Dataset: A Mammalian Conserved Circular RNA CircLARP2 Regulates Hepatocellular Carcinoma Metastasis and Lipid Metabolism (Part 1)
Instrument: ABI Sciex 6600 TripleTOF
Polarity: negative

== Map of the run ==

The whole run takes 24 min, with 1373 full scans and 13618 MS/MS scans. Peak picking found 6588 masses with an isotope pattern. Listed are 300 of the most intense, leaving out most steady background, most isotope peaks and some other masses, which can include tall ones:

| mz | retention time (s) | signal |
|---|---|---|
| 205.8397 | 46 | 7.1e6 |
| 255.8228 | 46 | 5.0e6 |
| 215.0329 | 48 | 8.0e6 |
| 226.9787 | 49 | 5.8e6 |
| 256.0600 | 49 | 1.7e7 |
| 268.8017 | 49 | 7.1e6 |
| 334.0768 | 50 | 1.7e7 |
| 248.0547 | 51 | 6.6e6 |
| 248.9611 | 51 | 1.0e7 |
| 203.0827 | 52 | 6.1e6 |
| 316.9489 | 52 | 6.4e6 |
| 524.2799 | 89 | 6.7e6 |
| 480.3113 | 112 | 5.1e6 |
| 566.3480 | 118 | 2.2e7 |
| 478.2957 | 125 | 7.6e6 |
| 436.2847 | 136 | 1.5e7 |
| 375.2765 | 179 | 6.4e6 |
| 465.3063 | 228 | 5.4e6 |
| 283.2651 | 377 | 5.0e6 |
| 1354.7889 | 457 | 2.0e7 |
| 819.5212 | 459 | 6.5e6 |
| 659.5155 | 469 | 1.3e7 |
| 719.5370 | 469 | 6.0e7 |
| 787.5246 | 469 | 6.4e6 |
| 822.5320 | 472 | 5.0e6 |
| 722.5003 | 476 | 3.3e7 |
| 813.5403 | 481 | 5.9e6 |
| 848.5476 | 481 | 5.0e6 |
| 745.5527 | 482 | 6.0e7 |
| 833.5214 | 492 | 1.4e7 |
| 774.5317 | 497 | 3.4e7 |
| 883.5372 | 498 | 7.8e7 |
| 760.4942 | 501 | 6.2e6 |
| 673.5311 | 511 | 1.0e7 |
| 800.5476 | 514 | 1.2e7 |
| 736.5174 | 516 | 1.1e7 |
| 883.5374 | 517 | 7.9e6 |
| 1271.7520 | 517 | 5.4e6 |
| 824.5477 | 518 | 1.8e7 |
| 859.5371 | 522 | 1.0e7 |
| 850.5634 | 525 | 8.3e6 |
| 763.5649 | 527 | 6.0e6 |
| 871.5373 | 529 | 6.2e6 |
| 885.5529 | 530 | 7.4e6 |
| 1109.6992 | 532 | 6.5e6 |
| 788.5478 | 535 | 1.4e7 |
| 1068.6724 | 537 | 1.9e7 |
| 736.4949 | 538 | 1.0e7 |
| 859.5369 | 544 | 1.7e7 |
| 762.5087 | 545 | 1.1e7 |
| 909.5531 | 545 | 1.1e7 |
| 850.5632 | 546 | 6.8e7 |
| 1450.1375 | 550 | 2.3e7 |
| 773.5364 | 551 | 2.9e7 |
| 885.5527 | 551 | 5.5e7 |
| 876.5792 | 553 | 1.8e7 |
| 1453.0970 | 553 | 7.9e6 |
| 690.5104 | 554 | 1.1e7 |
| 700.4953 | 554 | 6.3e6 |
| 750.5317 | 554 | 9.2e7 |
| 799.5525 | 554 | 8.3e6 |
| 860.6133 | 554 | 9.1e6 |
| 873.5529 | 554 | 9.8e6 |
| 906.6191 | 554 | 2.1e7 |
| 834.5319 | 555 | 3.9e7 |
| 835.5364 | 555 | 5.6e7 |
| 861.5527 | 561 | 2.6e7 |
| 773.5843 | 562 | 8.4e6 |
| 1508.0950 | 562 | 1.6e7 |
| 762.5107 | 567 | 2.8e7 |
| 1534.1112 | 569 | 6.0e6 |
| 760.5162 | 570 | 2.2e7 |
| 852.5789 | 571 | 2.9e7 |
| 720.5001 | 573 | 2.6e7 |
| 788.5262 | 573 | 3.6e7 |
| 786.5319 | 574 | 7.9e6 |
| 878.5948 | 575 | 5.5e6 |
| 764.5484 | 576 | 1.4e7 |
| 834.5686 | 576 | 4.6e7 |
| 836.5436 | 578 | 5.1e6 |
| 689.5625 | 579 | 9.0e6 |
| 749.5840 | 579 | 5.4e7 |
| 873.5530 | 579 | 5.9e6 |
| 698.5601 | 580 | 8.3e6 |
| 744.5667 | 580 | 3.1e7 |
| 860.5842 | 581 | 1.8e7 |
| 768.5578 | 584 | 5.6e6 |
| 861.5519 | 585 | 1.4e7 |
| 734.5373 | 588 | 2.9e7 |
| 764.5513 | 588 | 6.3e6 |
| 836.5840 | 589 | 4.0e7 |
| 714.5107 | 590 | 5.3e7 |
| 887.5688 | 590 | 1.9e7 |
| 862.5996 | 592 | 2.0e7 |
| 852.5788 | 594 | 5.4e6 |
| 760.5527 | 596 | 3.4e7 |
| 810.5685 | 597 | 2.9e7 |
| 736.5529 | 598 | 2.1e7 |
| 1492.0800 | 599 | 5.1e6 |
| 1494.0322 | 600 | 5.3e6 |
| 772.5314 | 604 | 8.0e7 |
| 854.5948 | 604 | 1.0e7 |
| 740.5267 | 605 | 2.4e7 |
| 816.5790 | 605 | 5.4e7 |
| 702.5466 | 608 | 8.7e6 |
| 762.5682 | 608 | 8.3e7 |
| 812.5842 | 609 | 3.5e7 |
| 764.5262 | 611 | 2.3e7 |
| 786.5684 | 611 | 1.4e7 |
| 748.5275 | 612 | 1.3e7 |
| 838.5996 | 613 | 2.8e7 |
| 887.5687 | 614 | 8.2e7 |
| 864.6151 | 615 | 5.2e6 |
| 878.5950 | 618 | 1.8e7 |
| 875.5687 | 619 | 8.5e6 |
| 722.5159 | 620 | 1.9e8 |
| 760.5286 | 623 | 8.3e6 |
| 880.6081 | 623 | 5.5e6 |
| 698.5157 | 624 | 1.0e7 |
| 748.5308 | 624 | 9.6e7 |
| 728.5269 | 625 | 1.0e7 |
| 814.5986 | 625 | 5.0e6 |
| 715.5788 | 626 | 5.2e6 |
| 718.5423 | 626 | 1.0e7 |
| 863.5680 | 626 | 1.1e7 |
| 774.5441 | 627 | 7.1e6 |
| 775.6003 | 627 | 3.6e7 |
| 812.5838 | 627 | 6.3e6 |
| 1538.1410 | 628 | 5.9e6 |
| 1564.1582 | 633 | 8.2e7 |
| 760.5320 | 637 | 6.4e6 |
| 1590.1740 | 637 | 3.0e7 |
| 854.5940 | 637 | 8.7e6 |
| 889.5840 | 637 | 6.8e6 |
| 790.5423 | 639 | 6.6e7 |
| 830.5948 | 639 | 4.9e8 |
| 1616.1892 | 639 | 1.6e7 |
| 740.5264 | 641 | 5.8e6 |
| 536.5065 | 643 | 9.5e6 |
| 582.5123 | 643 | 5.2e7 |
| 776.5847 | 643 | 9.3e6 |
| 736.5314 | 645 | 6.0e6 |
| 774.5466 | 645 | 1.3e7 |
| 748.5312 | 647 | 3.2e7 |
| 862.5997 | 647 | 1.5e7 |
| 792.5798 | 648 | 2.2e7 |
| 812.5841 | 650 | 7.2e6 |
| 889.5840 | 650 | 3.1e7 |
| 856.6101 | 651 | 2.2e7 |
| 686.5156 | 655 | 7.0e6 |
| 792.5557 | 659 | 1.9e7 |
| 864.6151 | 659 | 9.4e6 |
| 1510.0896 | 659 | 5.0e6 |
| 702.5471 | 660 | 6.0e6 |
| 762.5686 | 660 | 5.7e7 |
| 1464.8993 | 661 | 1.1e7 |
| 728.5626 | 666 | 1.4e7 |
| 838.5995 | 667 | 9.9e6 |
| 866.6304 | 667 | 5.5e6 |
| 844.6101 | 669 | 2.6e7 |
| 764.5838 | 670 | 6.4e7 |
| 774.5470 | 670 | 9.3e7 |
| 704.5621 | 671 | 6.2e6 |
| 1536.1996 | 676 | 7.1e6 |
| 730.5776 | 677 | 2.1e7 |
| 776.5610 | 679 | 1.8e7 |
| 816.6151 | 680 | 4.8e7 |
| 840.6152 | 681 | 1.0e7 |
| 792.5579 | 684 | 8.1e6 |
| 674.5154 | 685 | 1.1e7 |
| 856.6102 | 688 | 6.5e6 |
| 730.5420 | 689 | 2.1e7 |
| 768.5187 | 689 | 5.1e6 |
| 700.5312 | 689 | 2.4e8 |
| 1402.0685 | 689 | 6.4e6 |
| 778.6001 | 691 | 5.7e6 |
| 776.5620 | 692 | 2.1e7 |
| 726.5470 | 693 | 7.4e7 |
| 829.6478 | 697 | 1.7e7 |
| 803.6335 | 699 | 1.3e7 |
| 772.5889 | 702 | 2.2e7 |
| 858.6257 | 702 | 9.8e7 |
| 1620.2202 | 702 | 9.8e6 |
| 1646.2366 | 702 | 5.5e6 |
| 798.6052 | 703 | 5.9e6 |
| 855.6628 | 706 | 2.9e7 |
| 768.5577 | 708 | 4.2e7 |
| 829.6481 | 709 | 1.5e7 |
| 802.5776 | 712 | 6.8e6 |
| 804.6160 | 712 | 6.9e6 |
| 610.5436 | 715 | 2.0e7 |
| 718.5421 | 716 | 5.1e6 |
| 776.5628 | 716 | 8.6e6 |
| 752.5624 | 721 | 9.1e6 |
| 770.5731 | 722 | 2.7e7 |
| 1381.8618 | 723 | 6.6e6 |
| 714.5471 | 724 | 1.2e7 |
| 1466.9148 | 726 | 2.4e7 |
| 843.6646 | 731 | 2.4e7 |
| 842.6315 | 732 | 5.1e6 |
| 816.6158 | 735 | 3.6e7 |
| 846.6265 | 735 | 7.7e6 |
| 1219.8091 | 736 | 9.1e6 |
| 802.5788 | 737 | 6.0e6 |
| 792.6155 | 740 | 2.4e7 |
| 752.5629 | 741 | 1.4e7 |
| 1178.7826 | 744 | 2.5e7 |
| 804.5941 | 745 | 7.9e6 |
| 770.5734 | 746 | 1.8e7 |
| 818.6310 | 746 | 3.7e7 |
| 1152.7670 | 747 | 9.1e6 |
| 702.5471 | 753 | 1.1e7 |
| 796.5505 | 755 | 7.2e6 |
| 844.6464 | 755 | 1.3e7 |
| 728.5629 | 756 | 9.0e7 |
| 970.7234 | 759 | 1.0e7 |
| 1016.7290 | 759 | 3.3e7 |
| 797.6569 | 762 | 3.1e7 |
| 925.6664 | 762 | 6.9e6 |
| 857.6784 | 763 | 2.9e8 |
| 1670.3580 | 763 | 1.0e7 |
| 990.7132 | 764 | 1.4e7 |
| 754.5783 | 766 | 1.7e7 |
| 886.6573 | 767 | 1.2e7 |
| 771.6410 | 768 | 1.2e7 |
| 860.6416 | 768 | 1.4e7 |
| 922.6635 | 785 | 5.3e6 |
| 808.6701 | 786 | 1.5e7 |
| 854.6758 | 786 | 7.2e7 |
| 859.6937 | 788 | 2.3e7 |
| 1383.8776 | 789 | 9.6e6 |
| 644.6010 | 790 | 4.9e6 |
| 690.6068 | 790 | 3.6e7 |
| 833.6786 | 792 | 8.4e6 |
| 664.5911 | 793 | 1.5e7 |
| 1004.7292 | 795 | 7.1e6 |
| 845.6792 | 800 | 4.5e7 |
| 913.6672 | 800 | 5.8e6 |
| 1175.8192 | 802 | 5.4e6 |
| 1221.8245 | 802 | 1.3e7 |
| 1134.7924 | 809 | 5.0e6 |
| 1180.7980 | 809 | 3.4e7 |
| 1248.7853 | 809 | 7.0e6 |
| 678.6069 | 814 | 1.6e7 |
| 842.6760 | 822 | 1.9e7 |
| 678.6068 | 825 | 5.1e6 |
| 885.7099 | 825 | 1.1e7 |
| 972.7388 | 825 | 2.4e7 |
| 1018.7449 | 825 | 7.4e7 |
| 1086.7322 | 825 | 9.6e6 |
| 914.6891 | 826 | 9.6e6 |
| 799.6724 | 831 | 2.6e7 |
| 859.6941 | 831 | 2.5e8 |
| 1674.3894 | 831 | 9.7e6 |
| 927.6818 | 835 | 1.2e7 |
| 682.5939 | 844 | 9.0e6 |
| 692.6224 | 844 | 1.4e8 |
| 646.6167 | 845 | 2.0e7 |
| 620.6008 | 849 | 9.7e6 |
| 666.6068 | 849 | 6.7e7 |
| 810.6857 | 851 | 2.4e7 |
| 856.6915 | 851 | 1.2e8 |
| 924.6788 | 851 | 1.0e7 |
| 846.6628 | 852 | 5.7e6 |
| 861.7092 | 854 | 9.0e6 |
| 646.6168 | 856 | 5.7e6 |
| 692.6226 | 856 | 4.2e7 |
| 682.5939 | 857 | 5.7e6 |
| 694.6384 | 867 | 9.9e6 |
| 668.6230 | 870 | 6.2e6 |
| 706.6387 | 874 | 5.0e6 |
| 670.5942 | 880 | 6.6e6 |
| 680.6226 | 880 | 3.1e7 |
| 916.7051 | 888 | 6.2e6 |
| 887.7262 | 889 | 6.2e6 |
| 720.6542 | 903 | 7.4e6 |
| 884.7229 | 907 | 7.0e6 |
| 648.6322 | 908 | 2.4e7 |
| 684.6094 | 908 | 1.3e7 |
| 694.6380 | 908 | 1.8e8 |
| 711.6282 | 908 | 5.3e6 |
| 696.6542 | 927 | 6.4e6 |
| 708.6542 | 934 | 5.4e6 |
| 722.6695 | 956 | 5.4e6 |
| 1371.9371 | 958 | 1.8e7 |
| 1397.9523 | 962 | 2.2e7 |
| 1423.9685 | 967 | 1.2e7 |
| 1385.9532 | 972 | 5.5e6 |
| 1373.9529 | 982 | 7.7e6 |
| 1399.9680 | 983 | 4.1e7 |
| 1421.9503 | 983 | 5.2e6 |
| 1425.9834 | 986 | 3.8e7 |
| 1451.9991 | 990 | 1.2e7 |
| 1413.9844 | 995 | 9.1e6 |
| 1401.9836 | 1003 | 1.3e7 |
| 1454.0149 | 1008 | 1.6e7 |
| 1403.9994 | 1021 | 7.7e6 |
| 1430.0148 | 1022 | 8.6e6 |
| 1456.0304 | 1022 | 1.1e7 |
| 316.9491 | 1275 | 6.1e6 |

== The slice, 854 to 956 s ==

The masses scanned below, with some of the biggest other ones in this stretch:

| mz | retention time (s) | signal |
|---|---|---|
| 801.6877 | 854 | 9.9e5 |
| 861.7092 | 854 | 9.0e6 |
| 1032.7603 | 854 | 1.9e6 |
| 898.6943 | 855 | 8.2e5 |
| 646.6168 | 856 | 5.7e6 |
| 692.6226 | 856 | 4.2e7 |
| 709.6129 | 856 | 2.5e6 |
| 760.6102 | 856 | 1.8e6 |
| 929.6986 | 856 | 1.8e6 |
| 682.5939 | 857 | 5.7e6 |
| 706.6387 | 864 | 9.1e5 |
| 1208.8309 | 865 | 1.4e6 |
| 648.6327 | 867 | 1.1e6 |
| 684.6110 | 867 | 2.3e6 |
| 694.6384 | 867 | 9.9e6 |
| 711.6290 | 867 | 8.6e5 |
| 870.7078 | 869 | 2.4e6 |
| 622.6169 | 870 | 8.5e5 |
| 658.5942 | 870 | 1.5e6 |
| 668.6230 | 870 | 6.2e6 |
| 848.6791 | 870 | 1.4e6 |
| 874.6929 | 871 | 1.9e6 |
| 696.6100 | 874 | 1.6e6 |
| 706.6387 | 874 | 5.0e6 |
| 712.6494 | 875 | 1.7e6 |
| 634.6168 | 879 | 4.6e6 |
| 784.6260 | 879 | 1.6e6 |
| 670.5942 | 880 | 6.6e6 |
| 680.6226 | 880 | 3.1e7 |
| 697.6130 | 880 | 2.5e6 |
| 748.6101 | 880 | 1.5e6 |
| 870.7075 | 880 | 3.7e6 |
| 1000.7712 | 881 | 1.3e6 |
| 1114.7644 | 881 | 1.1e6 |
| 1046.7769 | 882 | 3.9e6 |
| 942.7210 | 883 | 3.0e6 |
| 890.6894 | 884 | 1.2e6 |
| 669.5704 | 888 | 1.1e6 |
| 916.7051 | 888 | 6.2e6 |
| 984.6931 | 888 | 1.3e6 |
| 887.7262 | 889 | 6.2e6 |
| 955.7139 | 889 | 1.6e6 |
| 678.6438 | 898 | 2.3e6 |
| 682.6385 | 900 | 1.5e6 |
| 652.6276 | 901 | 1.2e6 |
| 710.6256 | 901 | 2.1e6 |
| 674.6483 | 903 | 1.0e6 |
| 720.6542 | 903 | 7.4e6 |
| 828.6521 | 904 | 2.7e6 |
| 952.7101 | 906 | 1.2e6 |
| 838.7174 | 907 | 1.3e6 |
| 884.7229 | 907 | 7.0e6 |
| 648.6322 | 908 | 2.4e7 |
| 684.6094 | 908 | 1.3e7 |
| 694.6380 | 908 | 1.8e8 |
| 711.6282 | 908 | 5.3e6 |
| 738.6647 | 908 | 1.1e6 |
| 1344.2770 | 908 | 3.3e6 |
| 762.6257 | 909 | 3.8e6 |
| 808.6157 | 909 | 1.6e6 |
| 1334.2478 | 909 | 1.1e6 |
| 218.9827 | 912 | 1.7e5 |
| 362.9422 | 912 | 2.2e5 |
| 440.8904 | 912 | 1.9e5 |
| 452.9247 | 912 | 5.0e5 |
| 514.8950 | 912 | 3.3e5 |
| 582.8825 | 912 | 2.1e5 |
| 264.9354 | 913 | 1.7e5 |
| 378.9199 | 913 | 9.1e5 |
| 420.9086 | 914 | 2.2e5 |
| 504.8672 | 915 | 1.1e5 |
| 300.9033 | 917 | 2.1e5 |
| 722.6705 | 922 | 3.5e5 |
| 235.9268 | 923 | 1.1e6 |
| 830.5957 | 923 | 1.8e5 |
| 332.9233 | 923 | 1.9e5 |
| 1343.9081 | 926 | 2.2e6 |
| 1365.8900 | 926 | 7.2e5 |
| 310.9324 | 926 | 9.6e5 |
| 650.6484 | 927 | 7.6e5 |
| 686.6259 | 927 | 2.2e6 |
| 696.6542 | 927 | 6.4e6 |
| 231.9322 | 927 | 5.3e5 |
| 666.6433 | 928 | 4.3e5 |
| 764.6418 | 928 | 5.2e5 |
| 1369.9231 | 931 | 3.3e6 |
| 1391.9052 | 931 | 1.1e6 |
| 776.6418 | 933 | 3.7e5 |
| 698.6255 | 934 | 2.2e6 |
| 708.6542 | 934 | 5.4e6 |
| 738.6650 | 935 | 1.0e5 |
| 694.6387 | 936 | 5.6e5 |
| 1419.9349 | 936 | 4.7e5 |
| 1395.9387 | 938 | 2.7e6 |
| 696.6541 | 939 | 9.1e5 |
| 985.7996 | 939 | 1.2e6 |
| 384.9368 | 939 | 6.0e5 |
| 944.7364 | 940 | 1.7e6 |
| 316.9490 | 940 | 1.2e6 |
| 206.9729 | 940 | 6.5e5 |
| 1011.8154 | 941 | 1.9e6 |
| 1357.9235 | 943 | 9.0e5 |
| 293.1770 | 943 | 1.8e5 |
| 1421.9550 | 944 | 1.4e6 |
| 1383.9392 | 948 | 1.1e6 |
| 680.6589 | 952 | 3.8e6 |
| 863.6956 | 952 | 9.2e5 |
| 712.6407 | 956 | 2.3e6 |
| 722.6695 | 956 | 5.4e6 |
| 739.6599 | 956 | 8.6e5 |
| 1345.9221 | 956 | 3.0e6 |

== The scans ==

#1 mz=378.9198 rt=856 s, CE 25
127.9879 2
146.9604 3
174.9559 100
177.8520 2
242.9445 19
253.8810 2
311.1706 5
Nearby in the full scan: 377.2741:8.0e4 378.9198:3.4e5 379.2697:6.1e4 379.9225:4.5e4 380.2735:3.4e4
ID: Likely inorganic or metal-containing ion.

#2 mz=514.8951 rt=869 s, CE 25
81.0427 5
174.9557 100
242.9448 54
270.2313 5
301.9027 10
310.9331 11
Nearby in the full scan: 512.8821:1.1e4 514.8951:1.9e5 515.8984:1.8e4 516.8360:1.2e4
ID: Likely inorganic or metal-containing ion.

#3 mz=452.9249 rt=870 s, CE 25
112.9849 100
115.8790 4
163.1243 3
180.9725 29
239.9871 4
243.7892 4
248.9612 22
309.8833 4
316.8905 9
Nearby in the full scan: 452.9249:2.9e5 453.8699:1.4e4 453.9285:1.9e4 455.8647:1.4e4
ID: Likely inorganic or metal-containing ion.

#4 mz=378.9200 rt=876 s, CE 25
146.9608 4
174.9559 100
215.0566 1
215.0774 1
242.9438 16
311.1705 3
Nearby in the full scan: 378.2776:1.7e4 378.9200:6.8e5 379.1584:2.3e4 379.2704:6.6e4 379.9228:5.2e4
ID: Likely inorganic or metal-containing ion.

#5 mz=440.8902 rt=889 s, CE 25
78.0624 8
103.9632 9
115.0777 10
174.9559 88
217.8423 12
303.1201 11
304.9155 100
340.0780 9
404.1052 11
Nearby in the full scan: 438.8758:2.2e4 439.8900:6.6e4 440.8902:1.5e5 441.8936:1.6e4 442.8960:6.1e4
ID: Likely inorganic or metal-containing ion.

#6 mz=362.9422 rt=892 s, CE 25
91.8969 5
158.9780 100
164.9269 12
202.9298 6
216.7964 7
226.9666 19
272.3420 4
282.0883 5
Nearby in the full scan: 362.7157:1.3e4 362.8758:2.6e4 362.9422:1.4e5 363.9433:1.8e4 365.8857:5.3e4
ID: Likely inorganic or metal-containing ion.

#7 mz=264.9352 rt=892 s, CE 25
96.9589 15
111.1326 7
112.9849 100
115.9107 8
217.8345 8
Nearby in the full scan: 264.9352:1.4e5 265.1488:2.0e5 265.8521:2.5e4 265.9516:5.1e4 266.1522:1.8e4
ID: Likely inorganic or metal-containing ion. The spectrum may be mixed.

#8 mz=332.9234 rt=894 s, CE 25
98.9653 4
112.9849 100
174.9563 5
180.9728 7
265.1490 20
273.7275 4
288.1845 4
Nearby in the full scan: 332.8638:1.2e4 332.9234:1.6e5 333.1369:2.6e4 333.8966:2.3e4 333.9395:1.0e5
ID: Likely inorganic or metal-containing ion. A better scan would help confirm this.

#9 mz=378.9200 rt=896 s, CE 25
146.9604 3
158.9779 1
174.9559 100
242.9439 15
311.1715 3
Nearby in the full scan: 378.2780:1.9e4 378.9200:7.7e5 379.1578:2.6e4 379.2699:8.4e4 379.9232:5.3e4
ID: Likely inorganic or metal-containing ion.

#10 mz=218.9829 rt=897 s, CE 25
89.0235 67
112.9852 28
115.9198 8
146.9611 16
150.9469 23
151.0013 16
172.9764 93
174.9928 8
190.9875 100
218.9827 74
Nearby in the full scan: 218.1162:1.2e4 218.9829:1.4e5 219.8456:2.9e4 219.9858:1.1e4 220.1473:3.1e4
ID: Likely inorganic or metal-containing ion.

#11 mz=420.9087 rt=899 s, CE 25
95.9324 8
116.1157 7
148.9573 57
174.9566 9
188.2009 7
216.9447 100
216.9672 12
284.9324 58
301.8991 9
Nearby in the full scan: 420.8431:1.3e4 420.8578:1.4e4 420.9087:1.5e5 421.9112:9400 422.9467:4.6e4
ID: Likely inorganic or metal-containing ion.

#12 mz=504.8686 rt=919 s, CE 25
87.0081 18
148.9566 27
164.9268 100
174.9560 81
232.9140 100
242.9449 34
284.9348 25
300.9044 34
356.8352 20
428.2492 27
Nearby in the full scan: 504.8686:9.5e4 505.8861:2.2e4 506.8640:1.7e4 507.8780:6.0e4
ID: Likely inorganic or metal-containing ion.

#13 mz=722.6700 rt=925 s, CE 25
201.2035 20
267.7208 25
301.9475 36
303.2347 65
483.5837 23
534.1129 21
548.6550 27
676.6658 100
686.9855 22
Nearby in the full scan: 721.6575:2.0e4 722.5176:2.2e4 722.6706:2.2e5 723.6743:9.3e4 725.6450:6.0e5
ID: Tentative composition C45H88NO5-.

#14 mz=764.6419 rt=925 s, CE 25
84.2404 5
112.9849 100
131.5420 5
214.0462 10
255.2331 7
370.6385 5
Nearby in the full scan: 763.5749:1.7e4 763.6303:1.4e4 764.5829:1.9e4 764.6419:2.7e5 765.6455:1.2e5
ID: Ion formula C44H85F3NO5-; adduct and structure open. This ion alone may not settle the call.

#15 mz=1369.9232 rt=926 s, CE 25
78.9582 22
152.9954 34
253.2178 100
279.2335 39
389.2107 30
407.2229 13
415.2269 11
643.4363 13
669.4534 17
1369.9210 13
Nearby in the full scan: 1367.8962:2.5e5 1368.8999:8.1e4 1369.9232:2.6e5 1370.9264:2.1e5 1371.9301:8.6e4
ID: Likely formula C75H136O17P2 ([M-H]-, ion C75H135O17P2-). Likely class: Glycerophospholipids.
Assigned peaks: 1369.9210 C75H135O17P2- precursor; 415.2269 C21H36O6P-; 407.2229 C26H31O4-; 389.2107 C19H34O6P-; 279.2335 C18H31O2-; 253.2178 C16H29O2-; 152.9954 C3H6O5P-

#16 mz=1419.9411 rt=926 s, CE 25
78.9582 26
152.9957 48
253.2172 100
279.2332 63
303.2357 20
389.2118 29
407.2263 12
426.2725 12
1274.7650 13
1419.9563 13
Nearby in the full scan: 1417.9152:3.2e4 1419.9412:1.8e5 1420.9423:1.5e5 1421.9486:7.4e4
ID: Likely formula C79H138O17P2 ([M-H]-, ion C79H137O17P2-).
Assigned peaks: 389.2118 C19H34O6P-; 279.2332 C18H31O2-; 253.2172 C16H29O2-; 152.9957 C3H6O5P-

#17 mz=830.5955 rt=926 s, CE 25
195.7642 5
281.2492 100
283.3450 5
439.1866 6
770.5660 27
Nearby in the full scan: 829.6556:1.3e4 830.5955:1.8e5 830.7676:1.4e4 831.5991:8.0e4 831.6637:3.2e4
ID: Likely formula C44H84NO8P ([M+HCOO]-, ion C45H85NO10P-). Likely class: Glycerophospholipids.
Assigned peaks: 281.2492 C18H33O2-

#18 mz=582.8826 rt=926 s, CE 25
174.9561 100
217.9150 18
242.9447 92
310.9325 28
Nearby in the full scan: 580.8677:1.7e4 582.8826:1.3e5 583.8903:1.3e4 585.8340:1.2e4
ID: Likely inorganic or metal-containing ion.

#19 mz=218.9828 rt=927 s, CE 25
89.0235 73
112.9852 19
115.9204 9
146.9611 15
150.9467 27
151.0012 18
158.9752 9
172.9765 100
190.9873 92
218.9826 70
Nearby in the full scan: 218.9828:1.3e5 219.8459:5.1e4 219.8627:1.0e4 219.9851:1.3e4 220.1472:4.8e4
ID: Likely inorganic or metal-containing ion.

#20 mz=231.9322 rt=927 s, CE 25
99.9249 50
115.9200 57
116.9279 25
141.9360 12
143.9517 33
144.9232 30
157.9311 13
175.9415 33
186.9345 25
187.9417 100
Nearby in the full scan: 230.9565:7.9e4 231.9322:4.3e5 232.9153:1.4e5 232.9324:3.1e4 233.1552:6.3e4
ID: Likely inorganic or metal-containing ion.

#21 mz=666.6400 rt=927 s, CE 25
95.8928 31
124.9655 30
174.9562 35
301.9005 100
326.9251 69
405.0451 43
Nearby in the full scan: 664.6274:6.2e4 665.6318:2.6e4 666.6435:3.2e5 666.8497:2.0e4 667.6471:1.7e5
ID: Likely inorganic or metal-containing ion.

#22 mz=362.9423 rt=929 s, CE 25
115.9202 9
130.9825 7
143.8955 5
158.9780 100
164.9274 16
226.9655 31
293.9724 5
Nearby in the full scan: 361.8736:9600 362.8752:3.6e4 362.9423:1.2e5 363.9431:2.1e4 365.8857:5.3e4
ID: Likely inorganic or metal-containing ion.

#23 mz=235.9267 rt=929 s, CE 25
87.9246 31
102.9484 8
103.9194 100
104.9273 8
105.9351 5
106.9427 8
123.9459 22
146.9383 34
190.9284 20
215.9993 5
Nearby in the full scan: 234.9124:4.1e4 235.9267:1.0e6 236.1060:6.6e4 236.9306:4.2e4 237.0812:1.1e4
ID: Likely inorganic or metal-containing ion.

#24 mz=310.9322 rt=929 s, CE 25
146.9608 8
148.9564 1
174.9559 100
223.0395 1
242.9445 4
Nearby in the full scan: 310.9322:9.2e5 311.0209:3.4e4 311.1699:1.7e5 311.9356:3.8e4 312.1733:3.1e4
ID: Likely inorganic or metal-containing ion.

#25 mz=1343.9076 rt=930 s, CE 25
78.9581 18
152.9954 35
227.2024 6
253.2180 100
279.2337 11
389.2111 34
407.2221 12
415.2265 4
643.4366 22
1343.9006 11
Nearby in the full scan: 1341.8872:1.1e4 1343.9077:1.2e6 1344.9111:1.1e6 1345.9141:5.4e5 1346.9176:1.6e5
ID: Likely formula C73H134O17P2 ([M-H]-, ion C73H133O17P2-). Likely class: Glycerophospholipids.
Assigned peaks: 1343.9006 C73H133O17P2- precursor; 407.2221 C19H36O7P-; 389.2111 C19H34O6P-; 279.2337 C18H31O2-; 253.2180 C16H29O2-; 227.2024 C14H27O2-; 152.9954 C3H6O5P-

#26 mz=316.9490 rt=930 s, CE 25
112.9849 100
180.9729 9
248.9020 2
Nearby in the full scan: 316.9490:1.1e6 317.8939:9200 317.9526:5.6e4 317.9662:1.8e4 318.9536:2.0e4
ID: Likely inorganic or metal-containing ion.

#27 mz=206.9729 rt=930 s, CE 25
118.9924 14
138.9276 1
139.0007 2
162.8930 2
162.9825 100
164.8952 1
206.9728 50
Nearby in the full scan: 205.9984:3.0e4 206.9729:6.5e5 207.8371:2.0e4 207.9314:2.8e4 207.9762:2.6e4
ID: Likely inorganic or metal-containing ion.

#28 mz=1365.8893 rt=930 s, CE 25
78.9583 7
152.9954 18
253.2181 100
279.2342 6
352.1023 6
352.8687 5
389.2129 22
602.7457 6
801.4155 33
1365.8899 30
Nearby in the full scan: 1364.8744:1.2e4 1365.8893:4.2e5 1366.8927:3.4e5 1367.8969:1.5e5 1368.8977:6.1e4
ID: Elutes with scan 25, and the two masses fit one molecule, C73H134O17P2, as [M-H]- there and [M+Na-2H]- here. So this ion is probably C73H132NaO17P2-.
Assigned peaks: 1365.8899 C73H132NaO17P2- precursor; 389.2129 C26H29O3-; 279.2342 C18H31O2-; 253.2181 C16H29O2-; 78.9583 O3P-

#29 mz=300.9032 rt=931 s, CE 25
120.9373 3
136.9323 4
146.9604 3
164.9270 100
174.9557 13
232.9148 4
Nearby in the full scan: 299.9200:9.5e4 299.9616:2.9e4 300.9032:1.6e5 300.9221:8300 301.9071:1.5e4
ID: Likely inorganic or metal-containing ion.

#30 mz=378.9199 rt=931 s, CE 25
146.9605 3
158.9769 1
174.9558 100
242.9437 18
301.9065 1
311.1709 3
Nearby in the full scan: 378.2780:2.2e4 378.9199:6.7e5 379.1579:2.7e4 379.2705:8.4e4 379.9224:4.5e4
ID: Likely inorganic or metal-containing ion.

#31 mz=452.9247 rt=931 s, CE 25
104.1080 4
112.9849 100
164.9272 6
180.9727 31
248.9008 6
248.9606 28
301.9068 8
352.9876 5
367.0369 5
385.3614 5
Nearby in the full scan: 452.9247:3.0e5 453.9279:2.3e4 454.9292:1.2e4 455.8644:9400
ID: Likely inorganic or metal-containing ion.

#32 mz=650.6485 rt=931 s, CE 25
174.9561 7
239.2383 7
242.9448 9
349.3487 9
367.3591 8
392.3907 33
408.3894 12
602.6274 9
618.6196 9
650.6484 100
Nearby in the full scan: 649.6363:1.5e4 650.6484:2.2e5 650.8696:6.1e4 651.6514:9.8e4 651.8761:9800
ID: A weak lead: Cer 42:0;O2, C42H85NO3, [M-H]-.
Assigned peaks: 650.6484 C42H84NO3- precursor; 618.6196 C41H80NO2- loss of CH4O; 602.6274 C41H80NO- loss of CH4O2; 392.3907 C26H50NO-; 367.3591 C24H47O2-; 349.3487 C24H45O-; 239.2383 C16H31O-

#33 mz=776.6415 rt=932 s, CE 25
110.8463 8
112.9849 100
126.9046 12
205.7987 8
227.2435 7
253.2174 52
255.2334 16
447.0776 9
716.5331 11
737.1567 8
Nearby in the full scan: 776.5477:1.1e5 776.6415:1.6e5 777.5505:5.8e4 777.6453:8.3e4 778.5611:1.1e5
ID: Ion formula C45H85F3NO5-; adduct and structure open. This ion alone may not settle the call.

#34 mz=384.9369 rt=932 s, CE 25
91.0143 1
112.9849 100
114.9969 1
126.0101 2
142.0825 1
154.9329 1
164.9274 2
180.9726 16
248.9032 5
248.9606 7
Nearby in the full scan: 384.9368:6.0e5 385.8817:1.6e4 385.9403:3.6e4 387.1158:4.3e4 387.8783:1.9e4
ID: Reads as salt cluster ion (C6O6F9Na2-).

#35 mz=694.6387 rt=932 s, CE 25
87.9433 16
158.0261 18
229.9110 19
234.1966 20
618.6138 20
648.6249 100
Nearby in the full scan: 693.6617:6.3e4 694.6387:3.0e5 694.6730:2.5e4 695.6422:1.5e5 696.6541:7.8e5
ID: Tentative composition C43H84NO5-.

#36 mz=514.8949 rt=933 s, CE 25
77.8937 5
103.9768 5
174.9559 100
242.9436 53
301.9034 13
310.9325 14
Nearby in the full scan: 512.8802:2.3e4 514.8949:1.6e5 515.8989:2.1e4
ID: Likely inorganic or metal-containing ion.

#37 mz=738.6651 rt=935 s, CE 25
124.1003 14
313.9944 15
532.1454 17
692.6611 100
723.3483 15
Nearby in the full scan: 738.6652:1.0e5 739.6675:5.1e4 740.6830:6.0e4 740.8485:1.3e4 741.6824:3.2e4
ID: Tentative composition C45H88NO6-.

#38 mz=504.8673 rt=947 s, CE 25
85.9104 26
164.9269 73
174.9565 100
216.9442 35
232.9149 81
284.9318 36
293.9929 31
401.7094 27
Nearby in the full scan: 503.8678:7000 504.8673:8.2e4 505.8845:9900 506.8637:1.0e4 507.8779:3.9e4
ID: Likely inorganic or metal-containing ion.

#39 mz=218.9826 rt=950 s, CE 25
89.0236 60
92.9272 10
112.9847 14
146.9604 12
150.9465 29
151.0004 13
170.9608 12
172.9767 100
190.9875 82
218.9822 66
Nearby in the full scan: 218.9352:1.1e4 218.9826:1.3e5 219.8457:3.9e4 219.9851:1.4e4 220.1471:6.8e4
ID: Likely inorganic or metal-containing ion.

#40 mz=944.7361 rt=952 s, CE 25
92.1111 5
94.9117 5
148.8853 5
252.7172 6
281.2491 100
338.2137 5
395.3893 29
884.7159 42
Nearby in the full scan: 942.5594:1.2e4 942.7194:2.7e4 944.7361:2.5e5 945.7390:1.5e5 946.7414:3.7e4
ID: phosphatidylcholine; PC 18:1_26:0; C52H102NO8P; [M+HCOO]-. Double-bond positions are not determined.
Assigned peaks: 884.7159 C51H99NO8P- loss of C2H4O2; 338.2137 C22H28NO2-; 281.2491 C18H33O2-

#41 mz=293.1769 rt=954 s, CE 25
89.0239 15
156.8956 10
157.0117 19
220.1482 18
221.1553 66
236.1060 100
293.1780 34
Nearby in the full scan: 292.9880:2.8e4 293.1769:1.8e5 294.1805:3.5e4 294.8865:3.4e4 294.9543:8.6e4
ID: Likely formula C17H26O4 ([M-H]-, ion C17H25O4-).
Assigned peaks: 293.1780 C17H25O4- precursor; 236.1060 C13H16O4-•; 221.1553 C14H21O2- loss of C3H4O2; 220.1482 C14H20O2-•; 89.0239 C3H5O3-

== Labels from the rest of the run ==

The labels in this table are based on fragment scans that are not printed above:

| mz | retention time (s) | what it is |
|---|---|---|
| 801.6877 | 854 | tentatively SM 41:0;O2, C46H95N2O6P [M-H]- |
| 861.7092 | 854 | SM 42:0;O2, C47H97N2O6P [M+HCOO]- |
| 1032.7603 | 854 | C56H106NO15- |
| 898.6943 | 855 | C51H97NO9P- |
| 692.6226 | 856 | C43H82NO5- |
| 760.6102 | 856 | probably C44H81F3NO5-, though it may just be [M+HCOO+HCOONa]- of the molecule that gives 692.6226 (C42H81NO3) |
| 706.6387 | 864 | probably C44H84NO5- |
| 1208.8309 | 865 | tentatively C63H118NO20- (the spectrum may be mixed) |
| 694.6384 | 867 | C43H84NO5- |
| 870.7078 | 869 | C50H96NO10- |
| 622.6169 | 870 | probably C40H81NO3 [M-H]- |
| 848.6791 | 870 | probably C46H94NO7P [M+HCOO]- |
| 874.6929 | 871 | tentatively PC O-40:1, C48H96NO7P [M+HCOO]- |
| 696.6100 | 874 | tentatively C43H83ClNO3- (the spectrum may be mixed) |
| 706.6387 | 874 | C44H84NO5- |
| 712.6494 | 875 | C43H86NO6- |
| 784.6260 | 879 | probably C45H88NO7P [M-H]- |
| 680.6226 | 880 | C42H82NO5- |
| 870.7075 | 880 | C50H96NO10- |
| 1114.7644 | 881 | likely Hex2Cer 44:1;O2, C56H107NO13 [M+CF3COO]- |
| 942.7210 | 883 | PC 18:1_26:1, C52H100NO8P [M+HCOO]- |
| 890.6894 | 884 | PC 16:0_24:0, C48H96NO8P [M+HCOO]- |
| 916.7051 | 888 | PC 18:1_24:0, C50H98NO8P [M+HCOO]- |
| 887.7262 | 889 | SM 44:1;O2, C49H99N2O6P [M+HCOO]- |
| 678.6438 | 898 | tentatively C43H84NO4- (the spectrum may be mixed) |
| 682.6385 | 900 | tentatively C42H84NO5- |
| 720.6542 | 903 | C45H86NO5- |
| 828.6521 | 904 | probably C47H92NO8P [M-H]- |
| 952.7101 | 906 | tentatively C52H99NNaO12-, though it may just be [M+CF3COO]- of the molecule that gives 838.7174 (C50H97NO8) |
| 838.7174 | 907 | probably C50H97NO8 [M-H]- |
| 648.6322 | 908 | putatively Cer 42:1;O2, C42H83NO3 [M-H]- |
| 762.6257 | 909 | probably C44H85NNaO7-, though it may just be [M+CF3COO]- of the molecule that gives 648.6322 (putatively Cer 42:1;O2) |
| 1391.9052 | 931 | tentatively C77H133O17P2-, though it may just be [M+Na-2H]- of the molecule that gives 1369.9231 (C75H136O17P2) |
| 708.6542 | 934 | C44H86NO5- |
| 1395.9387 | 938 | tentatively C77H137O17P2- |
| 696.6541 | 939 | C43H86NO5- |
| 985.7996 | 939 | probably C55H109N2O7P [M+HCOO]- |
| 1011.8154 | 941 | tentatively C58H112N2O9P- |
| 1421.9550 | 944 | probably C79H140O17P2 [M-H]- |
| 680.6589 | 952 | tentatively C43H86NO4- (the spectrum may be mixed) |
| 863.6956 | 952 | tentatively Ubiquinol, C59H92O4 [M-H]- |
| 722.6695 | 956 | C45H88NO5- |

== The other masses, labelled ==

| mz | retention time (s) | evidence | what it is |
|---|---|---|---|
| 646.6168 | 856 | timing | probably [M-H]- of the molecule that gives 692.6226 (C42H81NO3) |
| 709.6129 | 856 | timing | probably [M+NO3]- of the molecule that gives 692.6226 (C42H81NO3) |
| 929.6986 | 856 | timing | probably [M+HCOO+HCOONa]- of the molecule that gives 861.7092 (SM 42:0;O2) |
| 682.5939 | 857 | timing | probably [M+Cl]- of the molecule that gives 692.6226 (C42H81NO3) |
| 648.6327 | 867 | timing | probably [M-H]- of the molecule that gives 694.6384 (C42H83NO3) |
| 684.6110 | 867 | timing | probably [M+Cl]- of the molecule that gives 694.6384 (C42H83NO3) |
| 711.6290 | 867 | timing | probably [M+NO3]- of the molecule that gives 694.6384 (C42H83NO3) |
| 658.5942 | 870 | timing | probably [M+Cl]- of the molecule that gives 622.6169 (C40H81NO3) |
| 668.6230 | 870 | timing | probably [M+HCOO]- of the molecule that gives 622.6169 (C40H81NO3) |
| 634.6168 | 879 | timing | probably [M-H]- of the molecule that gives 680.6226 (C41H81NO3) |
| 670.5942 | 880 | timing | probably [M+Cl]- of the molecule that gives 680.6226 (C41H81NO3) |
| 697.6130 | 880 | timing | probably [M+NO3]- of the molecule that gives 680.6226 (C41H81NO3) |
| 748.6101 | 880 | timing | probably [M+HCOO+HCOONa]- of the molecule that gives 680.6226 (C41H81NO3) |
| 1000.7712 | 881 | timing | probably [M-H]- of the molecule that gives 1114.7644 (likely Hex2Cer 44:1;O2) |
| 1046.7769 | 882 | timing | probably [M+HCOO]- of the molecule that gives 1114.7644 (likely Hex2Cer 44:1;O2) |
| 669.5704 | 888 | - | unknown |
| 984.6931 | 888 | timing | probably [M+HCOO+HCOONa]- of the molecule that gives 916.7051 (PC 18:1_24:0) |
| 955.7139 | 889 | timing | probably [M+HCOO+HCOONa]- of the molecule that gives 887.7262 (SM 44:1;O2) |
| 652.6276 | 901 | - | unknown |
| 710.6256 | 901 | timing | probably [M+Cl]- of the molecule that gives 720.6542 (C44H85NO3) |
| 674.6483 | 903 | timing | probably [M-H]- of the molecule that gives 720.6542 (C44H85NO3) |
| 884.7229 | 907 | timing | probably [M+HCOO]- of the molecule that gives 838.7174 (C50H97NO8) |
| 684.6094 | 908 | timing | probably [M+Cl]- of the molecule that gives 648.6322 (putatively Cer 42:1;O2) |
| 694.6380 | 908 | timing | probably [M+HCOO]- of the molecule that gives 648.6322 (putatively Cer 42:1;O2) |
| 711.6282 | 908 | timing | probably [M+NO3]- of the molecule that gives 648.6322 (putatively Cer 42:1;O2) |
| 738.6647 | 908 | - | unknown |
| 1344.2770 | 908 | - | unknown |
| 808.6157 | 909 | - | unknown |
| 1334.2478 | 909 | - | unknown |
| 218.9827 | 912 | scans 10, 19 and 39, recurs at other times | probably an inorganic or metal-containing ion (perhaps background, or a peak's tail) |
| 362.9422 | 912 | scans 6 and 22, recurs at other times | probably an inorganic or metal-containing ion (perhaps background, or a peak's tail) |
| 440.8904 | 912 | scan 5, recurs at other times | probably an inorganic or metal-containing ion (perhaps background, or a peak's tail) |
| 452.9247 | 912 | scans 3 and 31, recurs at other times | probably an inorganic or metal-containing ion (perhaps background, or a peak's tail) |
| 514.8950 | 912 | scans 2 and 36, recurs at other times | probably an inorganic or metal-containing ion (perhaps background, or a peak's tail) |
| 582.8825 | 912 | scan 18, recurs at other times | probably an inorganic or metal-containing ion (perhaps background, or a peak's tail) |
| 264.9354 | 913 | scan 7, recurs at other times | probably an inorganic or metal-containing ion (perhaps background, or a peak's tail) |
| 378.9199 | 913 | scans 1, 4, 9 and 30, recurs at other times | probably an inorganic or metal-containing ion (perhaps background, or a peak's tail) |
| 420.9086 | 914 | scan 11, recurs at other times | probably an inorganic or metal-containing ion (perhaps background, or a peak's tail) |
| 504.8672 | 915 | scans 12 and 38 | probably an inorganic or metal-containing ion |
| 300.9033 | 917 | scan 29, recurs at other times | probably an inorganic or metal-containing ion (perhaps background, or a peak's tail) |
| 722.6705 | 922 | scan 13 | tentatively C45H88NO5- |
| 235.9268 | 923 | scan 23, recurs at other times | probably an inorganic or metal-containing ion (perhaps background, or a peak's tail) |
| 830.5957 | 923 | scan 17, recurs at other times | probably C44H84NO8P [M+HCOO]- (perhaps background, or a peak's tail) |
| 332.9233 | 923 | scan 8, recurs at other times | probably an inorganic or metal-containing ion (perhaps background, or a peak's tail) |
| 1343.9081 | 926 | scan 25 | probably C73H134O17P2 [M-H]- |
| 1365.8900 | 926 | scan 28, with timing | probably [M+Na-2H]- of the molecule that gives 1343.9081 (C73H134O17P2) |
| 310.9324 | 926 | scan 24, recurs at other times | probably an inorganic or metal-containing ion (perhaps background, or a peak's tail) |
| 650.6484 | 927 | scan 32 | tentatively Cer 42:0;O2, C42H85NO3 [M-H]- |
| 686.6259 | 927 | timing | probably [M+Cl]- of the molecule that gives 650.6484 (tentatively Cer 42:0;O2) |
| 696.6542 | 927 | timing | probably [M+HCOO]- of the molecule that gives 650.6484 (tentatively Cer 42:0;O2) |
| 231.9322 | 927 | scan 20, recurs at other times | probably an inorganic or metal-containing ion (perhaps background, or a peak's tail) |
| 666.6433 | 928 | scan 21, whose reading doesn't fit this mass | unknown |
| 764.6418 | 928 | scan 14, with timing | probably [M+CF3COO]- of the molecule that gives 650.6484 (tentatively Cer 42:0;O2) |
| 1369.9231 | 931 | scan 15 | probably C75H136O17P2 [M-H]- |
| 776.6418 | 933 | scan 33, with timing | probably C45H85F3NO5-, though it may just be [M+HCOO+HCOONa]- of the molecule that gives 708.6542 (C43H85NO3) |
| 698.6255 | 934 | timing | probably [M+Cl]- of the molecule that gives 708.6542 (C43H85NO3) |
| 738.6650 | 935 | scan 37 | tentatively C45H88NO6- |
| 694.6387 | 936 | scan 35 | tentatively C43H84NO5- |
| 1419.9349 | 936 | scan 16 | probably C79H138O17P2 [M-H]- |
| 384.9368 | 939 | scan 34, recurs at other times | probably a salt cluster ion (perhaps background, or a peak's tail) |
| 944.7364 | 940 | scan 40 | PC 18:1_26:0, C52H102NO8P [M+HCOO]- |
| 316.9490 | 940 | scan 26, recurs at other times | probably an inorganic or metal-containing ion (perhaps background, or a peak's tail) |
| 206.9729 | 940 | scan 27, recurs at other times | probably an inorganic or metal-containing ion (perhaps background, or a peak's tail) |
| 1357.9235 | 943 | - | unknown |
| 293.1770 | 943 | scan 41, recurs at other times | probably C17H26O4 [M-H]- (perhaps background, or a peak's tail) |
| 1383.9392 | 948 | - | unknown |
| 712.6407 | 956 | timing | probably [M+Cl]- of the molecule that gives 722.6695 (C44H87NO3) |
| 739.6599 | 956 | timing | probably [M+NO3]- of the molecule that gives 722.6695 (C44H87NO3) |
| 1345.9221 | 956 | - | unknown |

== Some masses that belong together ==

- At 854 s, 2 masses probably come from one molecule, SM 42:0;O2 (C47H97N2O6P): 861.7092 [M+HCOO]- and 929.6986 [M+HCOO+HCOONa]-.
- At 856 s, 4 masses probably come from one molecule, C42H81NO3: 692.6226 [M+HCOO]-, 646.6168 [M-H]-, 682.5939 [M+Cl]- and 709.6129 [M+NO3]-.
- At 867 s, 4 masses probably come from one molecule, C42H83NO3: 694.6384 [M+HCOO]-, 648.6327 [M-H]-, 684.6110 [M+Cl]- and 711.6290 [M+NO3]-.
- At 870 s, 3 masses probably come from one molecule, C40H81NO3: 622.6169 [M-H]-, 668.6230 [M+HCOO]- and 658.5942 [M+Cl]-.
- At 880 s, 5 masses probably come from one molecule, C41H81NO3: 680.6226 [M+HCOO]-, 634.6168 [M-H]-, 670.5942 [M+Cl]-, 697.6130 [M+NO3]- and 748.6101 [M+HCOO+HCOONa]-.
- At 881 s, 3 masses probably come from one molecule, likely Hex2Cer 44:1;O2 (C56H107NO13): 1114.7644 [M+CF3COO]-, 1000.7712 [M-H]- and 1046.7769 [M+HCOO]-.
- At 888 s, 2 masses probably come from one molecule, PC 18:1_24:0 (C50H98NO8P): 916.7051 [M+HCOO]- and 984.6931 [M+HCOO+HCOONa]-.
- At 889 s, 2 masses probably come from one molecule, SM 44:1;O2 (C49H99N2O6P): 887.7262 [M+HCOO]- and 955.7139 [M+HCOO+HCOONa]-.
- At 903 s, 3 masses probably come from one molecule, C44H85NO3: 720.6542 [M+HCOO]-, 674.6483 [M-H]- and 710.6256 [M+Cl]-.
- At 907 s, 2 masses probably come from one molecule, C50H97NO8: 838.7174 [M-H]- and 884.7229 [M+HCOO]-.
- At 908 s, 4 masses probably come from one molecule, putatively Cer 42:1;O2 (C42H83NO3): 648.6322 [M-H]-, 694.6380 [M+HCOO]-, 684.6094 [M+Cl]- and 711.6282 [M+NO3]-.
- At 926 s, 2 masses probably come from one molecule, C73H134O17P2: 1343.9081 [M-H]- and 1365.8900 [M+Na-2H]-.
- At 927 s, 4 masses probably come from one molecule, tentatively Cer 42:0;O2 (C42H85NO3): 650.6484 [M-H]-, 696.6542 [M+HCOO]-, 686.6259 [M+Cl]- and 764.6418 [M+CF3COO]-.
- At 934 s, 2 masses probably come from one molecule, C43H85NO3: 708.6542 [M+HCOO]- and 698.6255 [M+Cl]-.
- At 956 s, 3 masses probably come from one molecule, C44H87NO3: 722.6695 [M+HCOO]-, 712.6407 [M+Cl]- and 739.6599 [M+NO3]-.